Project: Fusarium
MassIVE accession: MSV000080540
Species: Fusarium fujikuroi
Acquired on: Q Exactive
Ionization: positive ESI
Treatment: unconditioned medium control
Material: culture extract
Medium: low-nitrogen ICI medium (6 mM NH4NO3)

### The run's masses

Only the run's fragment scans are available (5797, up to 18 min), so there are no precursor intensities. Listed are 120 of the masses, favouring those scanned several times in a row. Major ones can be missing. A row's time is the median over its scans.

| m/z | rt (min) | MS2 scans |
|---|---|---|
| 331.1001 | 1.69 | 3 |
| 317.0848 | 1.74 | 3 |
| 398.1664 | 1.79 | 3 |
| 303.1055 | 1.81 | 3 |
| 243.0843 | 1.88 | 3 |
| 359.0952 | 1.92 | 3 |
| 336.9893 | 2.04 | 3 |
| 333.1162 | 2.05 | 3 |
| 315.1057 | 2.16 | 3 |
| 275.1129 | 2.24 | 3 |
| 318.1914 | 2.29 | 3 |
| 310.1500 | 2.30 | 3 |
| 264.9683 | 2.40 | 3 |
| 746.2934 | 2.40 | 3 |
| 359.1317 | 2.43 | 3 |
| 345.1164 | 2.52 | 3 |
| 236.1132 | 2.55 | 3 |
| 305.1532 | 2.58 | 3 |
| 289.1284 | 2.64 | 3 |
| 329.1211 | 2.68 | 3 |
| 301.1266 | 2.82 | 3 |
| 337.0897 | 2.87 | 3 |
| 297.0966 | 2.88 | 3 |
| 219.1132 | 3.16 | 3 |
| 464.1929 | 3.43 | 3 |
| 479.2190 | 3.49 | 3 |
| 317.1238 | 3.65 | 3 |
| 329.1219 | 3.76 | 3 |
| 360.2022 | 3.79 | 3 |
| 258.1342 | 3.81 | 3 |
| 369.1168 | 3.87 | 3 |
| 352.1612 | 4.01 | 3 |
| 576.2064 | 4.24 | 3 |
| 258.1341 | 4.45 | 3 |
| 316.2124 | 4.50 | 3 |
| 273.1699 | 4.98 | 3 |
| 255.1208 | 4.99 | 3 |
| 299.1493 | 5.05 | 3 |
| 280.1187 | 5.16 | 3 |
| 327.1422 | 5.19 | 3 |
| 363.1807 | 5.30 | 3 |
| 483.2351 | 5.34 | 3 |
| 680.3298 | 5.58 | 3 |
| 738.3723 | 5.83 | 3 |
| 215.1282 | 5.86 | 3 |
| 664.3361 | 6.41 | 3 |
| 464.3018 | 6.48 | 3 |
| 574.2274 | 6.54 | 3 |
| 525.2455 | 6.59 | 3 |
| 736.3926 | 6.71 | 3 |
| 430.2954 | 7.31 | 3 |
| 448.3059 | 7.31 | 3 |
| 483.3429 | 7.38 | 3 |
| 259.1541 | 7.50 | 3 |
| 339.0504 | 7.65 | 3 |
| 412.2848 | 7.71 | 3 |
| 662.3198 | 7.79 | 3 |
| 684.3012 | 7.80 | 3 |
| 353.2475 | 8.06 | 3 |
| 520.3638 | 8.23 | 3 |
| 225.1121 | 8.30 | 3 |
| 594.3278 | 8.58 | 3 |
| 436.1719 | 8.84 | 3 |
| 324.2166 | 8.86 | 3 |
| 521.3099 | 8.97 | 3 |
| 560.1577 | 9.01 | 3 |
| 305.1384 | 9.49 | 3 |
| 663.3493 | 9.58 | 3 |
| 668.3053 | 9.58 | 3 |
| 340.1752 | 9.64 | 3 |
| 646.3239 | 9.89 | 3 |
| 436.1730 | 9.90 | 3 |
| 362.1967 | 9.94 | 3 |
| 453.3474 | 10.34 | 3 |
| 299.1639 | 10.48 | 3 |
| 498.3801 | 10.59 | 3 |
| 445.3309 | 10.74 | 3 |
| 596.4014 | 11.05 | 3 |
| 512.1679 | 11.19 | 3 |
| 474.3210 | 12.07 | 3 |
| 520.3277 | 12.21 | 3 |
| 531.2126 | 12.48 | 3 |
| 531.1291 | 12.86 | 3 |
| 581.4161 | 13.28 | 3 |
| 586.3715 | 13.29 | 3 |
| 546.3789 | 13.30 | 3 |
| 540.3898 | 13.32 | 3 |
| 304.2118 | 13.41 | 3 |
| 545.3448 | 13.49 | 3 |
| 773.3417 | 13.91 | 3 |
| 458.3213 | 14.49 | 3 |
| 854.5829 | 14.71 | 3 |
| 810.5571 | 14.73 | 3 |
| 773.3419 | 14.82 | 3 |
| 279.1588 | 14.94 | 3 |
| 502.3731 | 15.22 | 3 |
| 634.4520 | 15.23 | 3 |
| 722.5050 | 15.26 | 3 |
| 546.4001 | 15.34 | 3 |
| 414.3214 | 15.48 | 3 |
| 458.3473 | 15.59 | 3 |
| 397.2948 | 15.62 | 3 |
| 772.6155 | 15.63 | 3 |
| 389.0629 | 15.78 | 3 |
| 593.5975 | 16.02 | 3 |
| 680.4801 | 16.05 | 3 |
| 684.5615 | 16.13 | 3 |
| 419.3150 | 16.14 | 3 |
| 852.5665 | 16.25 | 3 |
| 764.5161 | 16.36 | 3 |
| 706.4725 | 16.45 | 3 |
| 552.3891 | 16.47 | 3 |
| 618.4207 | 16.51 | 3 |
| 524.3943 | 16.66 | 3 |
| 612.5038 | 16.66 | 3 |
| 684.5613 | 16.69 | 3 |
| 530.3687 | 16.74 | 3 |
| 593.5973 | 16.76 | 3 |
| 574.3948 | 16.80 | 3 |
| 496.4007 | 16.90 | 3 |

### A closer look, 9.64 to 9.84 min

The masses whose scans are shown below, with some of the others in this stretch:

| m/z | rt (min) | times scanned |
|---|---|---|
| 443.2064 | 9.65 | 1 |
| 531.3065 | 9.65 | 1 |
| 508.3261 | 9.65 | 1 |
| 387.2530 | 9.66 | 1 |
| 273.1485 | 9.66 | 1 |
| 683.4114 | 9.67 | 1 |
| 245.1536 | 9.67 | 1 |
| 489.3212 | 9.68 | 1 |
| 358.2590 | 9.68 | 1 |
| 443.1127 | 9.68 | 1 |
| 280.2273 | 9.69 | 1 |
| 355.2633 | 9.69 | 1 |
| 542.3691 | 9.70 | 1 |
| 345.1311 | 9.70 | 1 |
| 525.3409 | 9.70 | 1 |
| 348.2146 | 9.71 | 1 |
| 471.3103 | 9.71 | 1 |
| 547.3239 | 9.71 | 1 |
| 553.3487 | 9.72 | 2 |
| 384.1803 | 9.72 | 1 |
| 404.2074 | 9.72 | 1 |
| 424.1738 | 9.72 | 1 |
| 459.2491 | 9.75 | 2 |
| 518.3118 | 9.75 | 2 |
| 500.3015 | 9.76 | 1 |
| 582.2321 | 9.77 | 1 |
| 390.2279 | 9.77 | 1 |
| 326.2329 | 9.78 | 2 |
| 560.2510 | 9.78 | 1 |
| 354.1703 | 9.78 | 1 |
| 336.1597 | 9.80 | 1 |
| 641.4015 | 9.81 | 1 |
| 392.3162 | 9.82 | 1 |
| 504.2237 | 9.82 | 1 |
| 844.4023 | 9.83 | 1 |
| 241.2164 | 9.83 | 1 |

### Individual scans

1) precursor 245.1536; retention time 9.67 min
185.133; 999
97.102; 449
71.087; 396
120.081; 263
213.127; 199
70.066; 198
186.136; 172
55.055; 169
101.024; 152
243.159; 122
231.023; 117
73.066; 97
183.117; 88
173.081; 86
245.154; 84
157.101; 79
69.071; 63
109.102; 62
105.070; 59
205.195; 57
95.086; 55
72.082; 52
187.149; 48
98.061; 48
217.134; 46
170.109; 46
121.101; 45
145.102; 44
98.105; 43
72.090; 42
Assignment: Neutral losses: CH4O to 213.127, C2H4O2 to 185.133. Fragments with one fitting formula: 157.101 C12H13+, 109.102 C8H13+, 105.070 C8H9+, 97.102 C7H13+, 95.086 C7H11+, 73.066 C4H9O+, 72.082 C4H10N+, 71.087 C5H11+, 70.066 C4H8N+, 69.071 C5H9+, 55.055 C4H7+. Often a marker: 70.066 (proline immonium); isomers are possible.

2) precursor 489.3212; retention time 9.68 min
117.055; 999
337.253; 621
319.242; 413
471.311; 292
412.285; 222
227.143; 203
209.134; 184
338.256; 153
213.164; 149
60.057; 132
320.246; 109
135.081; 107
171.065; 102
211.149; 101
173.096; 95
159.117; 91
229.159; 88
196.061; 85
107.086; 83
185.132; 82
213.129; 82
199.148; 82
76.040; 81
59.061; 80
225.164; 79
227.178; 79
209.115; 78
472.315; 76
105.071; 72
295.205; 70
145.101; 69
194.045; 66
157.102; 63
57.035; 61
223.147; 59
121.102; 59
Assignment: Ion C29H45O6+, likely [M+H-2H2O]+ of C29H48O8; structure open.
Annotated peaks: 57.035 = C3H5O+; 105.071 = C8H9+; 107.086 = C8H11+; 117.055 = C5H9O3+; 121.102 = C9H13+; 135.081 = C9H11O+; 145.101 = C11H13+; 157.102 = C12H13+; 159.117 = C12H15+; 171.065 = C8H11O4+; 173.096 = C12H13O+; 185.132 = C14H17+; 199.148 = C15H19+; 209.134 = C16H17+; 211.149 = C16H19+; 213.129 = C15H17O+; 213.164 = C16H21+; 225.164 = C17H21+; 227.143 = C16H19O+; 229.159 = C16H21O+; 295.205 = C21H27O+; 337.253 = C24H33O+; 412.285 = C23H40O6+•; 471.311 = C29H43O5+ (H2O lost)

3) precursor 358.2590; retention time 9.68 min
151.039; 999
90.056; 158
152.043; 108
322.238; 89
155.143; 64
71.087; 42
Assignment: Best ion formula, uncertain: C19H36NO5+.
Annotated peaks: 71.087 = C5H11+; 90.056 = C3H8NO2+; 151.039 = C8H7O3+; 155.143 = C10H19O+; 322.238 = C19H32NO3+ (2 H2O lost)

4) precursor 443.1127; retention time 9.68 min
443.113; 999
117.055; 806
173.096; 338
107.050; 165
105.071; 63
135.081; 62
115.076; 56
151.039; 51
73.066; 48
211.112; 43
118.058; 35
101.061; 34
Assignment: Candidate ion formulas, none certain: C26H19O7+ 0.69; C18H23N2O9S+ 0.17. If C26H19O7+: peaks explained: 151.039 C8H7O3+, 107.050 C7H7O+, 105.071 C8H9+.

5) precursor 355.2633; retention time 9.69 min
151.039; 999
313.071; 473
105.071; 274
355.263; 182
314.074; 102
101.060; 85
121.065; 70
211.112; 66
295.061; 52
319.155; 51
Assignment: Best ion formula, uncertain: C24H35O2+. May be an in-source fragment. Some main peaks are unassigned, so the spectrum may be mixed.

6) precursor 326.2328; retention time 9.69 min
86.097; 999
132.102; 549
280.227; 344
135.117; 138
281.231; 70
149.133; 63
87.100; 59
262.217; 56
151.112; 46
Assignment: [M+H]+ of C18H31NO4; probably N-<9,10-dihydrojasmonoyl>-(S)-isoleucine, CCCCCC1C(=O)CCC1CC(=O)NC(C(=O)O)C(C)CC or a near isomer. Likely class: Carboxylic acids and derivatives.
Annotated peaks: 86.097 = C5H12N+; 132.102 = C6H14NO2+; 135.117 = C10H15+; 149.133 = C11H17+; 151.112 = C10H15O+; 262.217 = C17H28NO+ (CH2O2 + H2O lost); 280.227 = C17H30NO2+ (CH2O2 lost)

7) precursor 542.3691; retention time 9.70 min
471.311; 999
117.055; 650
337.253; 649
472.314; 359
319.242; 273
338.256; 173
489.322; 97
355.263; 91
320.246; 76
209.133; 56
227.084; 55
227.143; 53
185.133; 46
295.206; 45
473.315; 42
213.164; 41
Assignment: Elutes with scan 2, and the two masses fit one molecule, C29H48O8, as [M+H-2H2O]+ there and [M+NH4]+ here. That would make the ion C29H52NO8+.
Annotated peaks: 117.055 = C5H9O3+; 185.133 = C14H17+; 209.133 = C16H17+; 213.164 = C16H21+; 227.143 = C16H19O+; 295.206 = C21H27O+; 471.311 = C29H43O5+; 489.322 = C29H45O6+ (2 H2O + NH3 lost)

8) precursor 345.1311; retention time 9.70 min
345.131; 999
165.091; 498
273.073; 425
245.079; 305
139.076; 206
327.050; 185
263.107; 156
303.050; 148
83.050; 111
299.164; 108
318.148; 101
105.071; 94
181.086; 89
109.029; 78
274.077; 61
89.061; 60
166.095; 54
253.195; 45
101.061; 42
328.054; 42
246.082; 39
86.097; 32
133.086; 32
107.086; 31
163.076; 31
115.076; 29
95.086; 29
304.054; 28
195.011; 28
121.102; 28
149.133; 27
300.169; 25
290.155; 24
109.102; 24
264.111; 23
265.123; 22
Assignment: Ion C17H22NaO6+, likely [M+Na]+ of C17H22O6; structure open.
Annotated peaks: 83.050 = C5H7O+; 89.061 = C4H9O2+; 95.086 = C7H11+; 101.061 = C5H9O2+; 105.071 = C8H9+; 107.086 = C8H11+; 109.029 = C6H5O2+; 109.102 = C8H13+; 115.076 = C6H11O2+; 121.102 = C9H13+; 133.086 = C6H13O3+; 139.076 = C8H11O2+; 149.133 = C11H17+; 163.076 = C10H11O2+; 165.091 = C10H13O2+; 181.086 = C10H13O3+; 245.079 = C12H14NaO4+; 273.073 = C13H14NaO5+ (C4H8O lost); 345.131 = C17H22NaO6+ precursor

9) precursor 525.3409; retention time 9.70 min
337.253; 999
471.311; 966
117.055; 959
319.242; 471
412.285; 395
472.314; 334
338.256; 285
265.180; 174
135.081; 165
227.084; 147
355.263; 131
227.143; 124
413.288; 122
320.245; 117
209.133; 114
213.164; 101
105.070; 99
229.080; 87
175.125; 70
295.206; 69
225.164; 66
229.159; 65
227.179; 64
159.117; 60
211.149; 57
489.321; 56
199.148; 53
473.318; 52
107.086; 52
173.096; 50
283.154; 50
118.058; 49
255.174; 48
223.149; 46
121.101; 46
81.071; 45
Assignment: Appears at about the same time as scan 2, and together they fit one molecule, C29H48O8, as [M+H-2H2O]+ there and [M+H]+ here. The ion is then C29H49O8+.
Annotated peaks: 81.071 = C6H9+; 105.070 = C8H9+; 107.086 = C8H11+; 117.055 = C5H9O3+; 121.101 = C9H13+; 135.081 = C9H11O+; 159.117 = C12H15+; 173.096 = C12H13O+; 199.148 = C15H19+; 209.133 = C16H17+; 211.149 = C16H19+; 213.164 = C16H21+; 223.149 = C17H19+; 225.164 = C17H21+; 227.143 = C16H19O+; 227.179 = C17H23+; 229.159 = C16H21O+; 255.174 = C18H23O+; 265.180 = C16H25O3+; 283.154 = C15H23O5+; 412.285 = C23H40O6+•; 471.311 = C29H43O5+ (3 H2O lost); 489.321 = C29H45O6+ (2 H2O lost)

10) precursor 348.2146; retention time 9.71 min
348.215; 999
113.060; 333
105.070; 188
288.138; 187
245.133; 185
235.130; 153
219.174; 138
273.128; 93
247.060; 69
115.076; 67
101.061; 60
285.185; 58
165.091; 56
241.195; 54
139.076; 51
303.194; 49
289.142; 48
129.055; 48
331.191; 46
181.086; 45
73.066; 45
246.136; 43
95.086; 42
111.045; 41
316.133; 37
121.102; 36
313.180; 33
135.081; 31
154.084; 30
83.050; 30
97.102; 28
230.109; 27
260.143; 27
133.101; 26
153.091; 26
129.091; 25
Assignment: Comes out with scan 6, and together they fit one molecule, C18H31NO4, as [M+H]+ there and [M+Na]+ here. So this ion is probably C18H31NNaO4+.
Annotated peaks: 73.066 = C4H9O+; 83.050 = C5H7O+; 95.086 = C7H11+; 97.102 = C7H13+; 101.061 = C5H9O2+; 105.070 = C8H9+; 111.045 = C6H7O2+; 113.060 = C6H9O2+; 115.076 = C6H11O2+; 121.102 = C9H13+; 129.055 = C6H9O3+; 129.091 = C7H13O2+; 133.101 = C10H13+; 135.081 = C9H11O+; 139.076 = C8H11O2+; 153.091 = C9H13O2+; 154.084 = C6H13NNaO2+; 165.091 = C10H13O2+; 181.086 = C10H13O3+; 219.174 = C15H23O+; 235.130 = C12H20NaO3+; 285.185 = C17H26NaO2+ (CH5NO2 lost); 303.194 = C17H28NaO3+ (CH3NO lost); 331.191 = C18H28NaO4+ (NH3 lost); 348.215 = C18H31NNaO4+ precursor

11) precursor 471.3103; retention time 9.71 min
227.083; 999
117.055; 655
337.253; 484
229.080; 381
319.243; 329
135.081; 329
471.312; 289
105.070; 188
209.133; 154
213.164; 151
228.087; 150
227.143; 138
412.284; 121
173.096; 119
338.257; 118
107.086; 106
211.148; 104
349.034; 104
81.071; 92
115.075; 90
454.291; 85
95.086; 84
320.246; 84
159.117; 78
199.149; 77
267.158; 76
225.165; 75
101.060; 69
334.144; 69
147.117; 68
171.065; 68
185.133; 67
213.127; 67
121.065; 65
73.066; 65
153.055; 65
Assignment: Best ion formula, uncertain: C29H43O5+.
Annotated peaks: 73.066 = C4H9O+; 81.071 = C6H9+; 95.086 = C7H11+; 101.060 = C5H9O2+; 105.070 = C8H9+; 107.086 = C8H11+; 115.075 = C6H11O2+; 117.055 = C5H9O3+; 121.065 = C8H9O+; 135.081 = C9H11O+; 147.117 = C11H15+; 153.055 = C8H9O3+; 159.117 = C12H15+; 171.065 = C8H11O4+; 173.096 = C12H13O+; 185.133 = C14H17+; 199.149 = C15H19+; 209.133 = C16H17+; 211.148 = C16H19+; 213.127 = C15H17O+; 213.164 = C16H21+; 225.165 = C17H21+; 227.143 = C16H19O+; 319.243 = C24H31+; 337.253 = C24H33O+; 471.312 = C29H43O5+ precursor

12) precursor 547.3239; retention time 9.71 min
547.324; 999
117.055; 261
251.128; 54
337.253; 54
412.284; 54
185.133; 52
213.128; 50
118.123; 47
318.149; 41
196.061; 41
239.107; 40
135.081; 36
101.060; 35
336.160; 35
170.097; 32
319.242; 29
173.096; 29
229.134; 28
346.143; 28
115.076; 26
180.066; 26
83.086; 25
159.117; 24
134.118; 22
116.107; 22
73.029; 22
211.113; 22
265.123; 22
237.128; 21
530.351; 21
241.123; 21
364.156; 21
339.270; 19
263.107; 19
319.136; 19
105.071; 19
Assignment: Ion C29H48NaO8+, likely [M+Na]+ of C29H48O8; structure open. Likely class: Steroids and steroid derivatives. Another ion of the same compound would help confirm this.
Annotated peaks: 73.029 = C3H5O2+; 83.086 = C6H11+; 101.060 = C5H9O2+; 105.071 = C8H9+; 115.076 = C6H11O2+; 117.055 = C5H9O3+; 135.081 = C9H11O+; 159.117 = C12H15+; 173.096 = C12H13O+; 185.133 = C14H17+; 211.113 = C15H15O+; 213.128 = C15H17O+; 237.128 = C17H17O+; 239.107 = C16H15O2+; 241.123 = C16H17O2+; 251.128 = C14H19O4+; 263.107 = C18H15O2+; 265.123 = C18H17O2+; 319.136 = C12H24NaO8+; 336.160 = C18H24O6+•; 337.253 = C22H34NaO+; 339.270 = C24H35O+; 412.284 = C23H40O6+•; 547.324 = C29H48NaO8+ precursor

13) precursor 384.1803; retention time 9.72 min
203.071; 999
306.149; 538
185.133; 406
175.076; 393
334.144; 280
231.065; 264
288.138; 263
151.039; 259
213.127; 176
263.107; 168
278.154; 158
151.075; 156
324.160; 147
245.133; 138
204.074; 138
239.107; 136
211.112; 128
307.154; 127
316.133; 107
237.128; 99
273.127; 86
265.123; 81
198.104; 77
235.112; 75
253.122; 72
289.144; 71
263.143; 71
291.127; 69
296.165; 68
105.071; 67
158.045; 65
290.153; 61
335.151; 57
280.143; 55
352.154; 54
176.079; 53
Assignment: Ion C22H26NO5+, likely [M+H]+ of C22H25NO5; structure open.
Annotated peaks: 105.071 = C8H9+; 151.039 = C8H7O3+; 151.075 = C9H11O2+; 158.045 = C6H8NO4+; 175.076 = C11H11O2+; 185.133 = C14H17+; 203.071 = C12H11O3+; 211.112 = C15H15O+; 213.127 = C15H17O+; 231.065 = C13H11O4+; 235.112 = C17H15O+; 237.128 = C17H17O+; 239.107 = C16H15O2+; 245.133 = C19H17+; 253.122 = C17H17O2+; 263.107 = C18H15O2+; 263.143 = C19H19O+; 265.123 = C18H17O2+; 273.127 = C20H17O+; 278.154 = C19H20NO+; 288.138 = C20H18NO+; 290.153 = C20H20NO+ (C2H6O4 lost); 296.165 = C19H22NO2+ (C3H4O3 lost); 306.149 = C20H20NO2+ (C2H6O3 lost); 316.133 = C21H18NO2+; 324.160 = C20H22NO3+ (C2H4O2 lost); 334.144 = C21H20NO3+; 352.154 = C21H22NO4+ (CH4O lost)

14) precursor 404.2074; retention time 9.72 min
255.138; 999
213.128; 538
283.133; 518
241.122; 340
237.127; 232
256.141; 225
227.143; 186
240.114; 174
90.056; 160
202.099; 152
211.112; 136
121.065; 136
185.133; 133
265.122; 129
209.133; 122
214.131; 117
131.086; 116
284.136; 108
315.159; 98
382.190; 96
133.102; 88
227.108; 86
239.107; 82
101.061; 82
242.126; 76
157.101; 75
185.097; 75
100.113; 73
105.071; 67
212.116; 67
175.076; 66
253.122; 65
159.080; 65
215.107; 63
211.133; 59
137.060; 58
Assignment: Ion C22H30NO6+, likely [M+H]+ of C22H29NO6; structure open.
Annotated peaks: 90.056 = C3H8NO2+; 100.113 = C6H14N+; 101.061 = C5H9O2+; 105.071 = C8H9+; 121.065 = C8H9O+; 131.086 = C10H11+; 133.102 = C10H13+; 137.060 = C8H9O2+; 157.101 = C12H13+; 159.080 = C11H11O+; 175.076 = C11H11O2+; 185.097 = C13H13O+; 185.133 = C14H17+; 202.099 = C13H14O2+•; 209.133 = C16H17+; 211.112 = C15H15O+; 211.133 = C12H19O3+; 213.128 = C15H17O+; 215.107 = C14H15O2+; 227.108 = C15H15O2+; 227.143 = C16H19O+; 237.127 = C17H17O+; 239.107 = C16H15O2+; 241.122 = C16H17O2+; 253.122 = C17H17O2+; 255.138 = C17H19O2+; 283.133 = C18H19O3+; 315.159 = C19H23O4+ (C3H7NO2 lost)

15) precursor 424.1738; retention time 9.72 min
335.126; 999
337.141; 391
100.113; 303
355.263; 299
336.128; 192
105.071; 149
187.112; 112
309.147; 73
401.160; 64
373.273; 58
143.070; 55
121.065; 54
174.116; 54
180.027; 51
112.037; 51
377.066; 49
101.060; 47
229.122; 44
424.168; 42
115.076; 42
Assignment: Fragments with one fitting formula: 121.065 C8H9O+, 105.071 C8H9+, 100.113 C6H14N+.

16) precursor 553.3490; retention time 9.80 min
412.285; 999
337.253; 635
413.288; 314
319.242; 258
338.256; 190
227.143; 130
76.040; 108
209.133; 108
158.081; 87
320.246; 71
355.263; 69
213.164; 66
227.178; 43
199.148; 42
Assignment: Best ion formula, uncertain: C29H49N2O8+.

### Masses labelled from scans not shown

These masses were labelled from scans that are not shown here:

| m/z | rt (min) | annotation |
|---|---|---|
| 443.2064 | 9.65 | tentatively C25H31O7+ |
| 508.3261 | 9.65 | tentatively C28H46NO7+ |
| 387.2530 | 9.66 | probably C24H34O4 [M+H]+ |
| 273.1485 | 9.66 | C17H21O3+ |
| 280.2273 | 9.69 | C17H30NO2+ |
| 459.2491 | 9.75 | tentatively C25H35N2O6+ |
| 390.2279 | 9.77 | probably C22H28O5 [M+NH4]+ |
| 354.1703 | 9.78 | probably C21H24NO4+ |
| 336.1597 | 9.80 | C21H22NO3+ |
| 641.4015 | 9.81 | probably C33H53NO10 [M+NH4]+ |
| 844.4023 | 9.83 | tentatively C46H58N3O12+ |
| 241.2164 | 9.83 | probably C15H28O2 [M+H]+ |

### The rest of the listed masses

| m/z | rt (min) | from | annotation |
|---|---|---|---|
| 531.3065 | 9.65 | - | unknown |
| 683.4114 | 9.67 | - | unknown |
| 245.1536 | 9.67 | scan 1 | unknown |
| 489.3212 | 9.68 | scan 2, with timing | probably [M+H-2H2O]+ of the molecule that gives 542.3691 (C29H48O8) |
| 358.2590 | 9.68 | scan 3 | tentatively C19H36NO5+ |
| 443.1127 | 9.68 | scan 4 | unknown |
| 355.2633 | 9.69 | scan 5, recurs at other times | tentatively C24H35O2+ (the spectrum may be mixed) (perhaps background, or a peak's tail) |
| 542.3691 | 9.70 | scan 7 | probably C29H48O8 [M+NH4]+ |
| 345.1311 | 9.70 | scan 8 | probably C17H22O6 [M+Na]+ |
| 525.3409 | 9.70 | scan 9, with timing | probably [M+H]+ of the molecule that gives 542.3691 (C29H48O8) |
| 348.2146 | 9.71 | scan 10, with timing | probably [M+Na]+ of the molecule that gives 326.2329 (likely N-<9,10-dihydrojasmonoyl>-(S)-isoleucine or an isomer) |
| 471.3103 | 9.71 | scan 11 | tentatively C29H43O5+ |
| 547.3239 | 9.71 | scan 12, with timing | probably [M+Na]+ of the molecule that gives 542.3691 (C29H48O8) |
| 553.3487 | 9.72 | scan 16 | tentatively C29H49N2O8+ |
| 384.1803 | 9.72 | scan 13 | probably C22H25NO5 [M+H]+ |
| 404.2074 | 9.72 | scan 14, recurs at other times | probably C22H29NO6 [M+H]+ (perhaps background, or a peak's tail) |
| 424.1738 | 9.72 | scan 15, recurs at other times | unknown (perhaps background, or a peak's tail) |
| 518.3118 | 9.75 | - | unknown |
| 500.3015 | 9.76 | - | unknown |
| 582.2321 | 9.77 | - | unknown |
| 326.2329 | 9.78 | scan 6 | likely N-<9,10-dihydrojasmonoyl>-(S)-isoleucine or an isomer, C18H31NO4 [M+H]+ |
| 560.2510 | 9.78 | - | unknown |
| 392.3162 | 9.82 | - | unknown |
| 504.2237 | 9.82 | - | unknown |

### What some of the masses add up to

- At 9.70 min, 4 masses probably come from one molecule, C29H48O8: 542.3691 [M+NH4]+, 525.3409 [M+H]+, 547.3239 [M+Na]+ and 489.3212 [M+H-2H2O]+.
- At 9.78 min, 2 masses probably come from one molecule, likely N-<9,10-dihydrojasmonoyl>-(S)-isoleucine or an isomer (C18H31NO4): 326.2329 [M+H]+ and 348.2146 [M+Na]+.